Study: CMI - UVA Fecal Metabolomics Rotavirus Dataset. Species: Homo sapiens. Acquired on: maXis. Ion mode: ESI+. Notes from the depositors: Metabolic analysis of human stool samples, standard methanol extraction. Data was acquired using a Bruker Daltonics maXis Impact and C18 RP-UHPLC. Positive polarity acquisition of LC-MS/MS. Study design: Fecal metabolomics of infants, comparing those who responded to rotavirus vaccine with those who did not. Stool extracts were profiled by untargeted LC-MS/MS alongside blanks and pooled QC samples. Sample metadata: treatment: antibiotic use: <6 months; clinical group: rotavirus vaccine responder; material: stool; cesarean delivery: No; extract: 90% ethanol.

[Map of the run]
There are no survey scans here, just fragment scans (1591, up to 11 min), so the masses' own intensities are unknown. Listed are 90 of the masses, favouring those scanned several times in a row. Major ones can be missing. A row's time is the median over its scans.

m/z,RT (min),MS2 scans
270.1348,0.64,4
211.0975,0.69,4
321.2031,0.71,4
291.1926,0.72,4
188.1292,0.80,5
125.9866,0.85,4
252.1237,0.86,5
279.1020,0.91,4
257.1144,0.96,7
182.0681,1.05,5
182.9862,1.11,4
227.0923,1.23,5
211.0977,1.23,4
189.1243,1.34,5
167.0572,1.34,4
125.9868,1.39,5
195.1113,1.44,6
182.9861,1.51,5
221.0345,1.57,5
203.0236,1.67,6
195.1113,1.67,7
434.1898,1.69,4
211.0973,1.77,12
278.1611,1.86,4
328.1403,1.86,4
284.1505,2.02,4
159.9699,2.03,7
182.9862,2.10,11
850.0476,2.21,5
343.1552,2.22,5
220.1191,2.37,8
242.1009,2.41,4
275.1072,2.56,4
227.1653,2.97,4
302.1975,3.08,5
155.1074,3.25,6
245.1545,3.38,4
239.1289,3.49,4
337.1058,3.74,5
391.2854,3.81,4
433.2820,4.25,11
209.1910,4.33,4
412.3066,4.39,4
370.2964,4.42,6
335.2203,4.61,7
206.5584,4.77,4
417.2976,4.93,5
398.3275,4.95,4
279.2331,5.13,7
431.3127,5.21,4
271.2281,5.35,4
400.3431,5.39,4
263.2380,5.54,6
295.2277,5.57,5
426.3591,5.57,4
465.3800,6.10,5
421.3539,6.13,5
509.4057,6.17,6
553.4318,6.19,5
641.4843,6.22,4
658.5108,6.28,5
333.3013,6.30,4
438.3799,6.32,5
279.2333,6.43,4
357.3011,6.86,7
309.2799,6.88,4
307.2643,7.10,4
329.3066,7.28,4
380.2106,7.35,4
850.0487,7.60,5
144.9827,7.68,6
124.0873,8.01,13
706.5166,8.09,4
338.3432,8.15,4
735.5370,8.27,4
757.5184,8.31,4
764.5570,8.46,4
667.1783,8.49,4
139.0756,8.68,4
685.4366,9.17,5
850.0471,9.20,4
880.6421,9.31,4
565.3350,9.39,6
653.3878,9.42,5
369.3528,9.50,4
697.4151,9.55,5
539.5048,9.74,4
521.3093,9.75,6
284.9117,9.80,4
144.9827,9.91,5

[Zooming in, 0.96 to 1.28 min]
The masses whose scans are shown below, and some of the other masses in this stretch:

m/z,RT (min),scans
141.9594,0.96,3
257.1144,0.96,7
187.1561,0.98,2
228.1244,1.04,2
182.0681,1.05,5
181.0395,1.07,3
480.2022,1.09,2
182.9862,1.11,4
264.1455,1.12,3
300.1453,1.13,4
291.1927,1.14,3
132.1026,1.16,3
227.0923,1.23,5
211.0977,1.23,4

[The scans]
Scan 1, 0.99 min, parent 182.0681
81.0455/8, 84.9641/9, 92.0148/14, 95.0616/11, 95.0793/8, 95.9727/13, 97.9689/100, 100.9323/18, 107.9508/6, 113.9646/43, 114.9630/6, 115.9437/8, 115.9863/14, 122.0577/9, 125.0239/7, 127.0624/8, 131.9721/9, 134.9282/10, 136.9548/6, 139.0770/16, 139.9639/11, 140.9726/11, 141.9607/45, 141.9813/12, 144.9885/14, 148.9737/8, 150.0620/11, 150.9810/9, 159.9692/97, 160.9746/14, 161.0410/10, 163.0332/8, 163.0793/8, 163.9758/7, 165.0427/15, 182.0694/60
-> Small ions: 125.0239 C6H5O3+, 81.0455 C4H5N2+. No confident formula. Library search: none.

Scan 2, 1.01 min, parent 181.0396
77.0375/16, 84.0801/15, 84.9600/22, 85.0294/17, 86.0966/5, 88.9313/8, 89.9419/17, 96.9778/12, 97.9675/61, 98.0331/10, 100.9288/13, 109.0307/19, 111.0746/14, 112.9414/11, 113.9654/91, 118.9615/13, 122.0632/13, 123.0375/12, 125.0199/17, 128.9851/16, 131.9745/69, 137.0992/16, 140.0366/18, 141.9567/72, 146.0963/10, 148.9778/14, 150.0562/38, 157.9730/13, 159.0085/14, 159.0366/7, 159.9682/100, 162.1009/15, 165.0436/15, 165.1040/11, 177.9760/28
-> Reads as inorganic or metal-containing ion. This scan alone may not settle the call. (p = 0.78)

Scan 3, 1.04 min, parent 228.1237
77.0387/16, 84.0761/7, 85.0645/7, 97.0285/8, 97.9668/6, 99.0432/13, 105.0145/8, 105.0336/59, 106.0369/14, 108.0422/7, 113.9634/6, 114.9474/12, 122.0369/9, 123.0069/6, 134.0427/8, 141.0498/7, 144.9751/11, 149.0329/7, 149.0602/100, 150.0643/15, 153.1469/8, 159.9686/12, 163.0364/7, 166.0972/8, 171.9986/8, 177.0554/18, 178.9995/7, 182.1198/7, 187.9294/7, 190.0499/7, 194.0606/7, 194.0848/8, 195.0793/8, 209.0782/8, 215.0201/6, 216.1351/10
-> The ion is C11H18NO4+. (p = 0.97).
Peaks: 77.0387: C6H5+; 85.0645: C5H9O+; 97.0285: C5H5O2+; 105.0336: C7H5O+; 149.0602: C9H9O2+
Chance of each structure for C11H14O4 [M+NH4]+: 2-(2-Hydroxyethoxy)ethyl benzoate, O=C(OCCOCCO)c1ccccc1 14%; something else 86%

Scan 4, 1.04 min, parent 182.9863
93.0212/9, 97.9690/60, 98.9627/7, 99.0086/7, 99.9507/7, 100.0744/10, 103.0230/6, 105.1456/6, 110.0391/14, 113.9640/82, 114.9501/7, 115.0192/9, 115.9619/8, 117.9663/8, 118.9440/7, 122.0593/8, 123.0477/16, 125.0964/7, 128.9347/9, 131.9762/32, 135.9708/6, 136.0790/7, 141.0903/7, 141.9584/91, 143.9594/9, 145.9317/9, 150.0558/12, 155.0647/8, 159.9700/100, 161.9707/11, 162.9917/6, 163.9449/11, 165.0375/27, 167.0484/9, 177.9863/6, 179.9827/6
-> Reads as inorganic or metal-containing ion. This scan alone may not settle the call. (p = 0.78)

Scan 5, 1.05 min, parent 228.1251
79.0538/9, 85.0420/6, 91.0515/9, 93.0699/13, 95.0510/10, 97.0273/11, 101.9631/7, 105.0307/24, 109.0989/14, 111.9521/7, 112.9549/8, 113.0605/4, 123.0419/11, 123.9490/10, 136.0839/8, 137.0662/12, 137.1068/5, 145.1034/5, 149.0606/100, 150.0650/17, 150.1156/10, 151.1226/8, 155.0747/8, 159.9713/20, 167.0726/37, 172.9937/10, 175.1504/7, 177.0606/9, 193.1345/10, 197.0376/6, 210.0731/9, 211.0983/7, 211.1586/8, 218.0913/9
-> The ion is C11H18NO4+. This scan alone may not settle the call. Some main peaks are unassigned, so the spectrum may be mixed.

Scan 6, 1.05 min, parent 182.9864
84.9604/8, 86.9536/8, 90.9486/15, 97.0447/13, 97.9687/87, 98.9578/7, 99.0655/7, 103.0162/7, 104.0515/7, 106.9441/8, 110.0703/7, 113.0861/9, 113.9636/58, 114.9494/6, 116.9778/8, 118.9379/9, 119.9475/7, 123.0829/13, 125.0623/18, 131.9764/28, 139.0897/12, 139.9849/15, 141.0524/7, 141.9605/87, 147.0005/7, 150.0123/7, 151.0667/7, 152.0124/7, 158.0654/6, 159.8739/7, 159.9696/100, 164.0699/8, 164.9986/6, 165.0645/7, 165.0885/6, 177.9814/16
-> Reads as inorganic or metal-containing ion. This scan alone may not settle the call. (p = 0.78)

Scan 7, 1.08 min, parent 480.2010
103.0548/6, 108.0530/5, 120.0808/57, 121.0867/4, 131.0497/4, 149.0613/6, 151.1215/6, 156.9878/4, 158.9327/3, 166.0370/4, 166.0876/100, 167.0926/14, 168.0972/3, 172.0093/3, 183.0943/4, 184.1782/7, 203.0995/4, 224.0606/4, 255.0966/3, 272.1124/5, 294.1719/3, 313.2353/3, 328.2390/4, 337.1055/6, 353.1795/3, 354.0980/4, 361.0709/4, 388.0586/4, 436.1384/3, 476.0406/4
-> Small ions: 166.0876 C9H12NO2+, 120.0808 C8H10N+, 103.0548 C8H7+. No confident formula. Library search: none.

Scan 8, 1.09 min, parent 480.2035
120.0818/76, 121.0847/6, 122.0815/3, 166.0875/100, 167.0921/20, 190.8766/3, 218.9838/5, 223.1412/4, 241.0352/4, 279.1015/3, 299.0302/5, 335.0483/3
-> Small ions: 166.0875 C9H12NO2+, 120.0818 C8H10N+. No confident formula. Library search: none.

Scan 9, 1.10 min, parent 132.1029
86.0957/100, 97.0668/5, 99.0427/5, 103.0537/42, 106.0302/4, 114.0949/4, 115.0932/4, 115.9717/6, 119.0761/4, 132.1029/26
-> The ion is C6H14NO2+. This scan alone may not settle the call.

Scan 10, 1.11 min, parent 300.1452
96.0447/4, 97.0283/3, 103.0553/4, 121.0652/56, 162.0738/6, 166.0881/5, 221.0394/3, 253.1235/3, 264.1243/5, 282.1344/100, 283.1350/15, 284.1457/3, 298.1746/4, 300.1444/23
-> Ion C14H22NO6+, likely [M+H]+ of C14H21NO6; structure open. This scan alone may not settle the call. (p = 0.73).
Peaks: 103.0553: C8H7+; 121.0652: C8H9O+; 264.1243: C14H18NO4+; 282.1344: C14H20NO5+; 300.1444: C14H22NO6+ precursor

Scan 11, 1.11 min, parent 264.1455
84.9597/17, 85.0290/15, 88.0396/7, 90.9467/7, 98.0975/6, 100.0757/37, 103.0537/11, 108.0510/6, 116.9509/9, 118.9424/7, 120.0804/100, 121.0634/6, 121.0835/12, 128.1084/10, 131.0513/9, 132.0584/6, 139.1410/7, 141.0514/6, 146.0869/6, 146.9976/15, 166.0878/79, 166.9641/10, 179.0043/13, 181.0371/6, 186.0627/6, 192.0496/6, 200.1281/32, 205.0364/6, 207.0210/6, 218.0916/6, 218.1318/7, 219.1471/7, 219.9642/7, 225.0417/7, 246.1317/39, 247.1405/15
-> The ion is C11H22NO6+. This scan alone may not settle the call. (p = 0.93).
Peaks: 85.0290: C4H5O2+; 88.0396: C3H6NO2+; 98.0975: C6H12N+; 100.0757: C5H10NO+; 103.0537: C8H7+; 120.0804: C8H10N+; 128.1084: C7H14NO+; 166.0878: C9H12NO2+; 200.1281: C10H18NO3+

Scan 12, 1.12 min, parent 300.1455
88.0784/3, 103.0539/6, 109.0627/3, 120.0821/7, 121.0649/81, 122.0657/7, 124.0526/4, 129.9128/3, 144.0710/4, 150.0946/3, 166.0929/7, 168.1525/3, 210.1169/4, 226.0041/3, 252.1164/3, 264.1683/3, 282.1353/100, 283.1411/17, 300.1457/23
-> Ion C14H22NO6+, likely [M+H]+ of C14H21NO6; structure open. This scan alone may not settle the call. (p = 0.73).
Peaks: 103.0539: C8H7+; 120.0821: C8H10N+; 121.0649: C8H9O+; 282.1353: C14H20NO5+; 300.1457: C14H22NO6+ precursor

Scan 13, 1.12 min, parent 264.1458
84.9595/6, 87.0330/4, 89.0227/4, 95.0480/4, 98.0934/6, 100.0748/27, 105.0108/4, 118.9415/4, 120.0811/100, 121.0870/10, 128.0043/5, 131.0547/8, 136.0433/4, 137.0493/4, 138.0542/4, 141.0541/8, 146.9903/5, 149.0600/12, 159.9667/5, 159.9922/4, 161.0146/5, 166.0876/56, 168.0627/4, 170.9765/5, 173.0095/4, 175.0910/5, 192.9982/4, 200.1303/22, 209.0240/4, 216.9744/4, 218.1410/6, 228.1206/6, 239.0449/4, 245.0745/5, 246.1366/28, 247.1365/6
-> The ion is C11H22NO6+. This scan alone may not settle the call. (p = 0.93).
Peaks: 89.0227: C3H5O3+; 120.0811: C8H10N+; 149.0600: C9H9O2+; 166.0876: C9H12NO2+

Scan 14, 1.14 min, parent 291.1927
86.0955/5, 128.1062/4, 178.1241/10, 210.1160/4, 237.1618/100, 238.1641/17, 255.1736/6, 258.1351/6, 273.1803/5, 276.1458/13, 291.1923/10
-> Best ion formula, uncertain: C13H27N2O5+. This scan alone may not settle the call. (p = 0.69).
Peaks: 178.1241: C11H16NO+; 237.1618: C13H21N2O2+; 291.1923: C13H27N2O5+ precursor

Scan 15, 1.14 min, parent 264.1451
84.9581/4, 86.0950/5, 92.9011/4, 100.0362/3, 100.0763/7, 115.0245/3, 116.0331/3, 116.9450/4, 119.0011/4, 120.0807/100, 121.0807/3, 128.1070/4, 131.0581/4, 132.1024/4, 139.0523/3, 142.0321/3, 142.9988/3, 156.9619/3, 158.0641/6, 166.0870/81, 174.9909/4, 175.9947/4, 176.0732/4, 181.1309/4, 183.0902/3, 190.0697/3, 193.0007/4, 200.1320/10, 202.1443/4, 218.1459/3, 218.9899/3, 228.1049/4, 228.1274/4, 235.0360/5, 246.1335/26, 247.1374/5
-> Ion C11H22NO6+, likely [M+H]+ of C11H21NO6; structure open. (p = 0.81).
Peaks: 100.0763: C5H10NO+; 120.0807: C8H10N+; 166.0870: C9H12NO2+; 246.1335: C11H20NO5+

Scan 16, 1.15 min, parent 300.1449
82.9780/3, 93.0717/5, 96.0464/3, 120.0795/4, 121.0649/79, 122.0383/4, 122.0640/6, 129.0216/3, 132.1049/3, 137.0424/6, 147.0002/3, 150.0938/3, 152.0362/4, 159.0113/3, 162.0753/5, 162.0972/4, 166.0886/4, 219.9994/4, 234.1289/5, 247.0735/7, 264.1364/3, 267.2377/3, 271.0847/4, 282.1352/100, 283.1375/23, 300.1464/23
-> Ion C14H22NO6+, likely [M+H]+ of C14H21NO6; structure open. This scan alone may not settle the call. (p = 0.73).
Peaks: 121.0649: C8H9O+; 282.1352: C14H20NO5+; 300.1464: C14H22NO6+ precursor

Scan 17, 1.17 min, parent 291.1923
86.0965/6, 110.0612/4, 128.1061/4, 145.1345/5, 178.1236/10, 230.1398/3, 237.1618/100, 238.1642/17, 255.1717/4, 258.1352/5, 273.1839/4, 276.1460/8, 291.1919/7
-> Ion C13H27N2O5+, likely [M+H]+ of C13H26N2O5; structure open. (p = 0.96).
Peaks: 86.0965: C5H12N+; 145.1345: C7H17N2O+; 178.1236: C11H16NO+; 237.1618: C13H21N2O2+; 255.1717: C13H23N2O3+; 291.1919: C13H27N2O5+ precursor

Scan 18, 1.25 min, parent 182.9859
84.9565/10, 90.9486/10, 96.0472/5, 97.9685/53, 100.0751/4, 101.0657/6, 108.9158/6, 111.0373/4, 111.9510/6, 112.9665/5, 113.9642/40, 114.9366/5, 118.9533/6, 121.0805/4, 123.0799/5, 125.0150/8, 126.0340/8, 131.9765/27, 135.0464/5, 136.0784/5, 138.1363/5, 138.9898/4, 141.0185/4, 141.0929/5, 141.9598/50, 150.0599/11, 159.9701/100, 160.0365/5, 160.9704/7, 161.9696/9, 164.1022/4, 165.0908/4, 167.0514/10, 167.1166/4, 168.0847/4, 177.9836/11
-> Reads as inorganic or metal-containing ion. (p = 0.80)

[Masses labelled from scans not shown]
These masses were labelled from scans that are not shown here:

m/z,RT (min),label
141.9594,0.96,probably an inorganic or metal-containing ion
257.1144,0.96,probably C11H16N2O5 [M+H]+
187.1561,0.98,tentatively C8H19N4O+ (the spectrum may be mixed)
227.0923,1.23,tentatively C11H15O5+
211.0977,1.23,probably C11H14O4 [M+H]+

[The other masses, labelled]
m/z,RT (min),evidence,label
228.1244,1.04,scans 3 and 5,C11H18NO4+
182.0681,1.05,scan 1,unassigned
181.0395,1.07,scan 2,probably an inorganic or metal-containing ion
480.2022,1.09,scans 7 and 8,unassigned
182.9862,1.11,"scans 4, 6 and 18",probably an inorganic or metal-containing ion
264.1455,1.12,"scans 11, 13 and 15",probably C11H21NO6 [M+H]+
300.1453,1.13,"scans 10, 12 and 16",probably C14H21NO6 [M+H]+
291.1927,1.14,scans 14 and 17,probably C13H26N2O5 [M+H]+
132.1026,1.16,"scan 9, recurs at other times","probably C6H14NO2+ (perhaps background, or a peak's tail)"